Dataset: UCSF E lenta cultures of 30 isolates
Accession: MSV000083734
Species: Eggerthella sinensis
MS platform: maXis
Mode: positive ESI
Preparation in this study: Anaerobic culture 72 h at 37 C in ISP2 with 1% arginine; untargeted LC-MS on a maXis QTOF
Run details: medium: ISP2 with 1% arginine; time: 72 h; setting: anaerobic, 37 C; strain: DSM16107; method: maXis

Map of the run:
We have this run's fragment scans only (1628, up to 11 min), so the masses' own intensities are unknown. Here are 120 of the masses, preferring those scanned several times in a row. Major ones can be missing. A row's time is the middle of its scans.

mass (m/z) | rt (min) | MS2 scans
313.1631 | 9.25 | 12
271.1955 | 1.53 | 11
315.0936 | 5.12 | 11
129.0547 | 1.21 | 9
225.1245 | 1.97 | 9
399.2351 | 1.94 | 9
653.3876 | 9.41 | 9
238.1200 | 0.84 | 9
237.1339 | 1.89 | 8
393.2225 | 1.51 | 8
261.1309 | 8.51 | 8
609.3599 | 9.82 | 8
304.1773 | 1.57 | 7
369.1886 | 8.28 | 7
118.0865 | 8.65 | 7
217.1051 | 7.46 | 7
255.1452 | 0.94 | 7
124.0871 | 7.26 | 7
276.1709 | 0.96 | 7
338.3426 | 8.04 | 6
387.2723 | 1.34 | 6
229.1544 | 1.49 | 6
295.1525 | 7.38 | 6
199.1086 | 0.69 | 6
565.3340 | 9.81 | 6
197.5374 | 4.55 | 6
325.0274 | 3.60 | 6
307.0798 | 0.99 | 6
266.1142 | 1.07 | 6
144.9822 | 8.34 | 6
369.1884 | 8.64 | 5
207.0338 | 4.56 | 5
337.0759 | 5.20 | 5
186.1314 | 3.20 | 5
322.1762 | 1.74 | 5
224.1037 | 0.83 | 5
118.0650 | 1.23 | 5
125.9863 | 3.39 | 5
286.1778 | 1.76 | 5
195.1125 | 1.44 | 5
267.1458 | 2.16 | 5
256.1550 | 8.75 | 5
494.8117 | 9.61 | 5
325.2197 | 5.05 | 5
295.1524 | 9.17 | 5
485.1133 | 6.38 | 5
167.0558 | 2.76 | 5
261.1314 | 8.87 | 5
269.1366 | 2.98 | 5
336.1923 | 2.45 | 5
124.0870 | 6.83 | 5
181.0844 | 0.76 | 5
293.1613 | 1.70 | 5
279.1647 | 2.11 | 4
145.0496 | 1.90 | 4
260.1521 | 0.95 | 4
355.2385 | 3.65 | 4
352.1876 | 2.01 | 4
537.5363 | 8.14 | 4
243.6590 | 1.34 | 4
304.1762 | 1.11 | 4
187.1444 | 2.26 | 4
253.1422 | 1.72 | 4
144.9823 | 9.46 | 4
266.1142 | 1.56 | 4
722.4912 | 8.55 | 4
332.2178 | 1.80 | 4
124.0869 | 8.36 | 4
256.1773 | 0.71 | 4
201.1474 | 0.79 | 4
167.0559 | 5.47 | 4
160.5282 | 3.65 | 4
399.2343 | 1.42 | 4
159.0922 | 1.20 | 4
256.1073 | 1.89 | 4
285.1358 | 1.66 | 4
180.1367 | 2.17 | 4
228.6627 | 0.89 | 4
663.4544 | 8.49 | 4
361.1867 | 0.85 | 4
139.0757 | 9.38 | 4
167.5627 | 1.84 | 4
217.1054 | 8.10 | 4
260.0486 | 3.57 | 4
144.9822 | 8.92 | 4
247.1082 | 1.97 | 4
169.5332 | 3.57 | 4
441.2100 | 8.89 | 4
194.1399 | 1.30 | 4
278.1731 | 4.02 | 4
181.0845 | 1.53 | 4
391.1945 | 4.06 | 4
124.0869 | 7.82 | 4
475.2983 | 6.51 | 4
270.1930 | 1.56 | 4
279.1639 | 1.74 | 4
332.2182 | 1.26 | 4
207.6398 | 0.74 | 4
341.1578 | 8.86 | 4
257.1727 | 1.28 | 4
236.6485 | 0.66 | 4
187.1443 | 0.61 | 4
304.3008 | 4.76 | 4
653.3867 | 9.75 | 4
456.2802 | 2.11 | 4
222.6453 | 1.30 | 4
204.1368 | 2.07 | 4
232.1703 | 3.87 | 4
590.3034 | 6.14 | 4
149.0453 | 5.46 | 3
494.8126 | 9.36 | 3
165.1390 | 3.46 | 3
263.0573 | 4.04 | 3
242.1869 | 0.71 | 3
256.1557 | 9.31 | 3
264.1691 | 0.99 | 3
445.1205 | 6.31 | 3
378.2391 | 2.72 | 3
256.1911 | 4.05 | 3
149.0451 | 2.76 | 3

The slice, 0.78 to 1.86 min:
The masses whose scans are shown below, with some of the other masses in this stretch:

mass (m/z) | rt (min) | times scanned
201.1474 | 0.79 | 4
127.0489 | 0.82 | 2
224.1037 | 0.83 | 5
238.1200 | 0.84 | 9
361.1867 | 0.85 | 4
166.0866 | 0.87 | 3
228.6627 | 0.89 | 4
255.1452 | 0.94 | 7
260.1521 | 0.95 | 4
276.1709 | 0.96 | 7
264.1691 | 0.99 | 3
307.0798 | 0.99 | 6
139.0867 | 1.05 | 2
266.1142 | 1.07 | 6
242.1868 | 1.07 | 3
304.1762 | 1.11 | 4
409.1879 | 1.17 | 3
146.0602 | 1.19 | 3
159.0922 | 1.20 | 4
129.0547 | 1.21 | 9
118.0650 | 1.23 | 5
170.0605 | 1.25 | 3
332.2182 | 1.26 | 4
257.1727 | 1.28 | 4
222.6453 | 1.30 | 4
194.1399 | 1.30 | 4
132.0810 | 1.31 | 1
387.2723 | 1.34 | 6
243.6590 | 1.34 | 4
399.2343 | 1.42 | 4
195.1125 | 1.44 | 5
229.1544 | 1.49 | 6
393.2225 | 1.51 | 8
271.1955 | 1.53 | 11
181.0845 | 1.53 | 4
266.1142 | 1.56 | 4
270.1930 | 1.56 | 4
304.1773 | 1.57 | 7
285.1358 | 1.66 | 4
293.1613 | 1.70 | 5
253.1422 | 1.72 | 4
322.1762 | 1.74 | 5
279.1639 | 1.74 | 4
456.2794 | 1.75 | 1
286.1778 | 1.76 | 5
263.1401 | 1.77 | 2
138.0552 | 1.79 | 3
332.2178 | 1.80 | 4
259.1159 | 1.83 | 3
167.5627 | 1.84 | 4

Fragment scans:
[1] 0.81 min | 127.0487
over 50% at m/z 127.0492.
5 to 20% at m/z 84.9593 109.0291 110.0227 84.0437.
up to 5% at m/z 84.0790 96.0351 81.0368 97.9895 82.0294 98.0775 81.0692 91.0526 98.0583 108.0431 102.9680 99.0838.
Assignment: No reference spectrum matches. Formula: undetermined. Losses from the precursor: NH3 to 110.0227, HNCO to 84.0437. By mass alone: 84.0437 C4H6NO+. Possible markers: 84.0437 (glutamate or glutamine fragment).

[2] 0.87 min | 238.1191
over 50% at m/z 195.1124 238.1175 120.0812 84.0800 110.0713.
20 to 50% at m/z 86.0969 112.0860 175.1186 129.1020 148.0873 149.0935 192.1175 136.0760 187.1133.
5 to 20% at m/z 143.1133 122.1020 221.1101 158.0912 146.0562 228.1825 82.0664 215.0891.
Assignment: Best ion formula, uncertain: C11H16N3O3+. (p = 0.81).
Annotated peaks:
  238.1175: C11H16N3O3+ precursor
  195.1124: C10H15N2O2+ (loss of HNCO)
  148.0873: C8H10N3+ (loss of C3H6O3)
  146.0562: C4H8N3O3+ (loss of C7H8)
  136.0760: C8H10NO+
  129.1020: C6H13N2O+
  120.0812: C8H10N+
  110.0713: C5H8N3+
  86.0969: C5H12N+
  84.0800: C5H10N+

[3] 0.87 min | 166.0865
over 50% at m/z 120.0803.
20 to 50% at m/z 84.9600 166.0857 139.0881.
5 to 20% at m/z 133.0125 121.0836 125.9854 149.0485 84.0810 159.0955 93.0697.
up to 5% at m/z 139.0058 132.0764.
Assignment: Likely formula C9H11NO2 ([M+H]+, ion C9H12NO2+).

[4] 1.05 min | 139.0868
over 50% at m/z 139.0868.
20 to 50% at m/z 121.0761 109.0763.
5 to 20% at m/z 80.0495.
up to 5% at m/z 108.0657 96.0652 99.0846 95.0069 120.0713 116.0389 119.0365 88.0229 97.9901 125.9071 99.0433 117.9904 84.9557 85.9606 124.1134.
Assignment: Likely formula C7H10N2O ([M+H]+, ion C7H11N2O+). (p = 0.98).
Annotated peaks:
  139.0868: C7H11N2O+ precursor
  121.0761: C7H9N2+ (loss of H2O)
  109.0763: C6H9N2+ (loss of CH2O)
  80.0495: C5H6N+ (loss of C2H5NO)

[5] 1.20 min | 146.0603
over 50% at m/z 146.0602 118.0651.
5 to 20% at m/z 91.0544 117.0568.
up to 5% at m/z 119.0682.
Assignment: Ion formula C9H8NO+; adduct and structure open. (p = 1.00).
Annotated peaks:
  146.0602: C9H8NO+ precursor
  118.0651: C8H8N+ (loss of CO)
  91.0544: C7H7+ (loss of C2HNO)

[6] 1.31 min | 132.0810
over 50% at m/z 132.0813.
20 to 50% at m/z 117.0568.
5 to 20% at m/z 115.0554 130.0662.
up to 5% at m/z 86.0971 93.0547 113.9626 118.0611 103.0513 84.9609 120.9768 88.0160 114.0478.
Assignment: Ion formula C9H10N+; adduct and structure open. (p = 1.00).
Annotated peaks:
  132.0813: C9H10N+ precursor
  117.0568: C8H7N+•
  115.0554: C9H7+ (loss of NH3)

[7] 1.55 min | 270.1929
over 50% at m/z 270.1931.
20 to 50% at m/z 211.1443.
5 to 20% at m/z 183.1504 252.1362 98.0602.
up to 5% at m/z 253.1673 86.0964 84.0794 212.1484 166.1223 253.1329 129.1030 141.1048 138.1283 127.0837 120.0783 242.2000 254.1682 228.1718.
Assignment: Likely formula C12H23N5O2 ([M+H]+, ion C12H24N5O2+). (p = 0.94). Class: Carboxylic acids and derivatives.
Annotated peaks:
  270.1931: C12H24N5O2+ precursor
  253.1673: C12H21N4O2+ (loss of NH3)
  228.1718: C11H22N3O2+ (loss of CH2N2)
  211.1443: C11H19N2O2+ (loss of CH5N3)
  183.1504: C10H19N2O+ (loss of C2H5N3O)
  166.1223: C10H16NO+
  138.1283: C9H16N+
  129.1030: C6H13N2O+
  98.0602: C5H8NO+
  86.0964: C5H12N+
Chance of each structure for C12H23N5O2 [M+H]+:
  cyclo(L-Leu-Arg), CC(C)CC1NC(=O)C(CCCNC(=N)N)NC1=O, p=42%
  CCC(C)C1NC(=O)C(CCCNC(=N)N)NC1=O (in silico), p=8%
  something else, p=50%

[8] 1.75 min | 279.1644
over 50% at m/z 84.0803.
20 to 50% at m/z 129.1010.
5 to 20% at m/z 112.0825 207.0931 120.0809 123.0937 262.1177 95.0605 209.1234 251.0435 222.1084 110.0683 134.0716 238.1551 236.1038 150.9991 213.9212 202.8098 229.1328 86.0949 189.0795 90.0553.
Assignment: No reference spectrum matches. Formula: undetermined. By mass alone: 120.0809 C8H10N+, 95.0605 C5H7N2+, 84.0803 C5H10N+. Possible markers: 120.0809 (phenylalanine immonium), 84.0803 (lysine or pipecolate immonium).

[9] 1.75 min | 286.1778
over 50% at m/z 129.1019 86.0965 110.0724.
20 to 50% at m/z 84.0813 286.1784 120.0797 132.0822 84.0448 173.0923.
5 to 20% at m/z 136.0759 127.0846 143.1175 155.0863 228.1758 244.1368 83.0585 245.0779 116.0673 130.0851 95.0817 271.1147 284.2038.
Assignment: Likely formula C13H23N3O4 ([M+H]+, ion C13H24N3O4+). A better scan would help confirm this. (p = 0.76).
Annotated peaks:
  286.1784: C13H24N3O4+ precursor
  173.0923: C7H13N2O3+
  155.0863: C12H11+
  143.1175: C7H15N2O+
  136.0759: C8H10NO+
  129.1019: C6H13N2O+
  110.0724: C5H8N3+
  86.0965: C5H12N+
  84.0813: C5H10N+
  84.0448: C4H6NO+
Chance of each structure for C13H23N3O4 [M+H]+:
  CC(C)CC(N)C(=O)NCC(=O)N1CCCC1C(=O)O, p=28%
  something else, p=72%

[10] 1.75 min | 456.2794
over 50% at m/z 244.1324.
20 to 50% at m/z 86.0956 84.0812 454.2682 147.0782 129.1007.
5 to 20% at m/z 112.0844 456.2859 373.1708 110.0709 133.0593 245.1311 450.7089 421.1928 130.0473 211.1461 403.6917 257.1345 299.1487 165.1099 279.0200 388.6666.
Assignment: Best ion formula, uncertain: C21H38N5O6+. A better scan would help confirm this. (p = 0.57).
Annotated peaks:
  456.2859: C21H38N5O6+ precursor
  299.1487: C15H23O6+
  110.0709: C5H8N3+
  86.0956: C5H12N+
  84.0812: C5H10N+

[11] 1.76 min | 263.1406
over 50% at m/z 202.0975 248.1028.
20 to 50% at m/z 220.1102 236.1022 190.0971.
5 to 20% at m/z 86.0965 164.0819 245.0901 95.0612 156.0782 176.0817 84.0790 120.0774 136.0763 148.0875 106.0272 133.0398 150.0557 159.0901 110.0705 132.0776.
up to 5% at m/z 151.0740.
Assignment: Best ion formula, uncertain: C14H19N2O3+. The call may need more than this one scan.

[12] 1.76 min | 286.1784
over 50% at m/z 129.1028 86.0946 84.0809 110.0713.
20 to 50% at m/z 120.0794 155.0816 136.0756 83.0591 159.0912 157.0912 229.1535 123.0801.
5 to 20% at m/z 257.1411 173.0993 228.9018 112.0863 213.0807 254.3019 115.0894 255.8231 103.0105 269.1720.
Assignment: Best ion formula, uncertain: C13H24N3O4+. A better scan would help confirm this.

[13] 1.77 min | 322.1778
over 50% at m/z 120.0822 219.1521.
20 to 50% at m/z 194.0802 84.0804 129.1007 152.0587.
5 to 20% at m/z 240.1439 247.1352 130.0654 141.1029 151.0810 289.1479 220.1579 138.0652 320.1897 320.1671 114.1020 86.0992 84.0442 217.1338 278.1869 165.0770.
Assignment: Ion formula C16H24N3O4+; adduct and structure open. A better scan would help confirm this.

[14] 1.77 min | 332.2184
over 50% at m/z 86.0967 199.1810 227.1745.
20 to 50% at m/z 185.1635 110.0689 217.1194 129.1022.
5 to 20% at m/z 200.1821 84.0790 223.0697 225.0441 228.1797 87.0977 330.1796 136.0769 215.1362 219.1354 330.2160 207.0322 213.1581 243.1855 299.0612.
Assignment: Ion formula C15H30N3O5+; adduct and structure open. A better scan would help confirm this. (p = 0.93).
Annotated peaks:
  227.1745: C12H23N2O2+
  219.1354: C9H19N2O4+
  217.1194: C9H17N2O4+
  199.1810: C11H23N2O+
  136.0769: C8H10NO+
  129.1022: C6H13N2O+
  86.0967: C5H12N+
Chance of each structure for C15H29N3O5 [M+H]+:
  Ile-Ile-Ser, CCC(C)C(N)C(=O)NC(C(=O)NC(CO)C(=O)O)C(C)CC, p=11%
  Ile-Leu-Ser, CCC(C)C(N)C(=O)NC(CC(C)C)C(=O)NC(CO)C(=O)O, p=7%
  Leu-Ile-Ser, CCC(C)C(NC(=O)C(N)CC(C)C)C(=O)NC(CO)C(=O)O, p=5%
  Leu-Leu-Ser, CC(C)CC(N)C(=O)NC(CC(C)C)C(=O)NC(CO)C(=O)O, p=4%
  Ile-Ser-Ile, CCC(C)C(N)C(=O)NC(CO)C(=O)NC(C(=O)O)C(C)CC, p=4%
  something else, p=69%

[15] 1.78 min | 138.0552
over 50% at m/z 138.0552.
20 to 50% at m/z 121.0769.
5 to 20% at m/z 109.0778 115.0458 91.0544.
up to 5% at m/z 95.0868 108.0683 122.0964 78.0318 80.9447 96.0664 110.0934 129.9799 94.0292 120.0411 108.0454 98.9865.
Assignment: Ion formula C7H8NO2+; adduct and structure open.

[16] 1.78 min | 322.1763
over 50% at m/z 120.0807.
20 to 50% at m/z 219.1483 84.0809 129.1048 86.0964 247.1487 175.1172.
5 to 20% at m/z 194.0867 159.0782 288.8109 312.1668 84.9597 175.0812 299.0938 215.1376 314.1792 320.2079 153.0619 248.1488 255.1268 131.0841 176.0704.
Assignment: Best ion formula, uncertain: C16H24N3O4+.

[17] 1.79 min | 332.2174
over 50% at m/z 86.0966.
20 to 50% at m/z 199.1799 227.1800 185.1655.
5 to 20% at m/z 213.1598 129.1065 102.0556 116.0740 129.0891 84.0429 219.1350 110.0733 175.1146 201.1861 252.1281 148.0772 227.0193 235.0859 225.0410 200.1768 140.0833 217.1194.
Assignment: Likely formula C15H29N3O5 ([M+H]+, ion C15H30N3O5+). A better scan would help confirm this. (p = 0.90).
Annotated peaks:
  219.1350: C9H19N2O4+
  217.1194: C9H17N2O4+
  213.1598: C11H21N2O2+
  200.1768: C10H22N3O+
  199.1799: C11H23N2O+
  185.1655: C10H21N2O+
  102.0556: C4H8NO2+
  86.0966: C5H12N+

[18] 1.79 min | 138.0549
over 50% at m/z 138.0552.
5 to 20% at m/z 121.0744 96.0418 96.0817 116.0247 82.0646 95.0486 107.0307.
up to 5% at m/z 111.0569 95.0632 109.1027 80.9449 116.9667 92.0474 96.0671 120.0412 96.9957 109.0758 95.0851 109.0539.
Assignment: Ion formula C7H8NO2+; adduct and structure open.

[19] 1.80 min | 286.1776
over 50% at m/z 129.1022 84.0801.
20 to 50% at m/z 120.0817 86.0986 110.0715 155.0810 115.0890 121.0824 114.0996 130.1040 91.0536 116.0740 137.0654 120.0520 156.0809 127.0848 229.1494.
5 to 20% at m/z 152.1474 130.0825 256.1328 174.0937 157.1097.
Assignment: Best ion formula, uncertain: C13H24N3O4+. A better scan would help confirm this.

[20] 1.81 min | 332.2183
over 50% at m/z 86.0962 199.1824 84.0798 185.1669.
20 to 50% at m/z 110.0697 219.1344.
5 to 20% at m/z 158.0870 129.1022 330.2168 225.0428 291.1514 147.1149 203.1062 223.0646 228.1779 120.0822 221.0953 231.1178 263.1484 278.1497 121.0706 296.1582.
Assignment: Best ion formula, uncertain: C15H30N3O5+.

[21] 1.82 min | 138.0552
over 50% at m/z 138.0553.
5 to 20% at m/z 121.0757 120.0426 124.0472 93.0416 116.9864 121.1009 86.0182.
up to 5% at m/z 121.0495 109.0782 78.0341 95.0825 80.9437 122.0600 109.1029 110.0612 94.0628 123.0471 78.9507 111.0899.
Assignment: Ion formula C7H8NO2+; adduct and structure open.

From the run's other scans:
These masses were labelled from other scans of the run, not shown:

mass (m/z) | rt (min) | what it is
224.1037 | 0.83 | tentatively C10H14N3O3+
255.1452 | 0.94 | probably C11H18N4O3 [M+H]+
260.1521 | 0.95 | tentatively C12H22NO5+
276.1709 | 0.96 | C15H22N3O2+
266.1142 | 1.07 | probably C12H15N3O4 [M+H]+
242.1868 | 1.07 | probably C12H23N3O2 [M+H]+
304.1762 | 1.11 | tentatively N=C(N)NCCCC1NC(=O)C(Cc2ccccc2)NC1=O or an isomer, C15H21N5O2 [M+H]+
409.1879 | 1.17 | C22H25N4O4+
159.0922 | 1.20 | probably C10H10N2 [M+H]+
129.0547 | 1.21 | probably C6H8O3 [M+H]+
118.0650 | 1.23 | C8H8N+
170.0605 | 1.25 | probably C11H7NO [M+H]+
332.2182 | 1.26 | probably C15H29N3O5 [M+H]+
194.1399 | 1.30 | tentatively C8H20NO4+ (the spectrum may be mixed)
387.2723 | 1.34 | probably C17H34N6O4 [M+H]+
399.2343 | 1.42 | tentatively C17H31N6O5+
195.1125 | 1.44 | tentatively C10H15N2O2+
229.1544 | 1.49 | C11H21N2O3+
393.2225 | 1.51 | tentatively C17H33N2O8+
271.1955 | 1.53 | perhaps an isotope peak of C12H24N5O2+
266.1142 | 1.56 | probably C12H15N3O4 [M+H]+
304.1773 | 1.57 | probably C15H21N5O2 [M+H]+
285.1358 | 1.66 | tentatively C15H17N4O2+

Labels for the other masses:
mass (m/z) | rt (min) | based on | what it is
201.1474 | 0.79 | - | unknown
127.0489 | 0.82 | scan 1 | unknown
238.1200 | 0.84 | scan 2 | tentatively C11H16N3O3+
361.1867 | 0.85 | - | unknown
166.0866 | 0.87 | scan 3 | probably C9H11NO2 [M+H]+
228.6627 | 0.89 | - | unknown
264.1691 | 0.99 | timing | probably [M+Na]+ of the molecule that gives 242.1868 (C12H23N3O2)
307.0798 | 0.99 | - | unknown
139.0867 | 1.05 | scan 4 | probably C7H10N2O [M+H]+
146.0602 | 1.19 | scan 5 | C9H8NO+
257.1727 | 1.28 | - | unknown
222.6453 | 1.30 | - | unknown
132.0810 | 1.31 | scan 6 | C9H10N+
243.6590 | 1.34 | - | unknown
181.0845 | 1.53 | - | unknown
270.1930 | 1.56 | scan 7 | probably C12H23N5O2 [M+H]+
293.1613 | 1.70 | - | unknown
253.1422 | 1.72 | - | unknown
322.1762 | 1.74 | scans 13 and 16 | probably C16H24N3O4+
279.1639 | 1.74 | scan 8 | unknown
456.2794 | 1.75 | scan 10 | tentatively C21H38N5O6+
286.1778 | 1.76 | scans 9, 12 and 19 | probably C13H23N3O4 [M+H]+
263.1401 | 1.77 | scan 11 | tentatively C14H19N2O3+
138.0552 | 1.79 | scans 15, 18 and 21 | probably C7H8NO2+
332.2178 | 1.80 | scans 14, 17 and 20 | probably C15H29N3O5 [M+H]+
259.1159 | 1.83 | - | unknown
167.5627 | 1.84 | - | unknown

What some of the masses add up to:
- At 1.07 min, 2 masses probably come from one molecule, C12H23N3O2: 242.1868 [M+H]+ and 264.1691 [M+Na]+.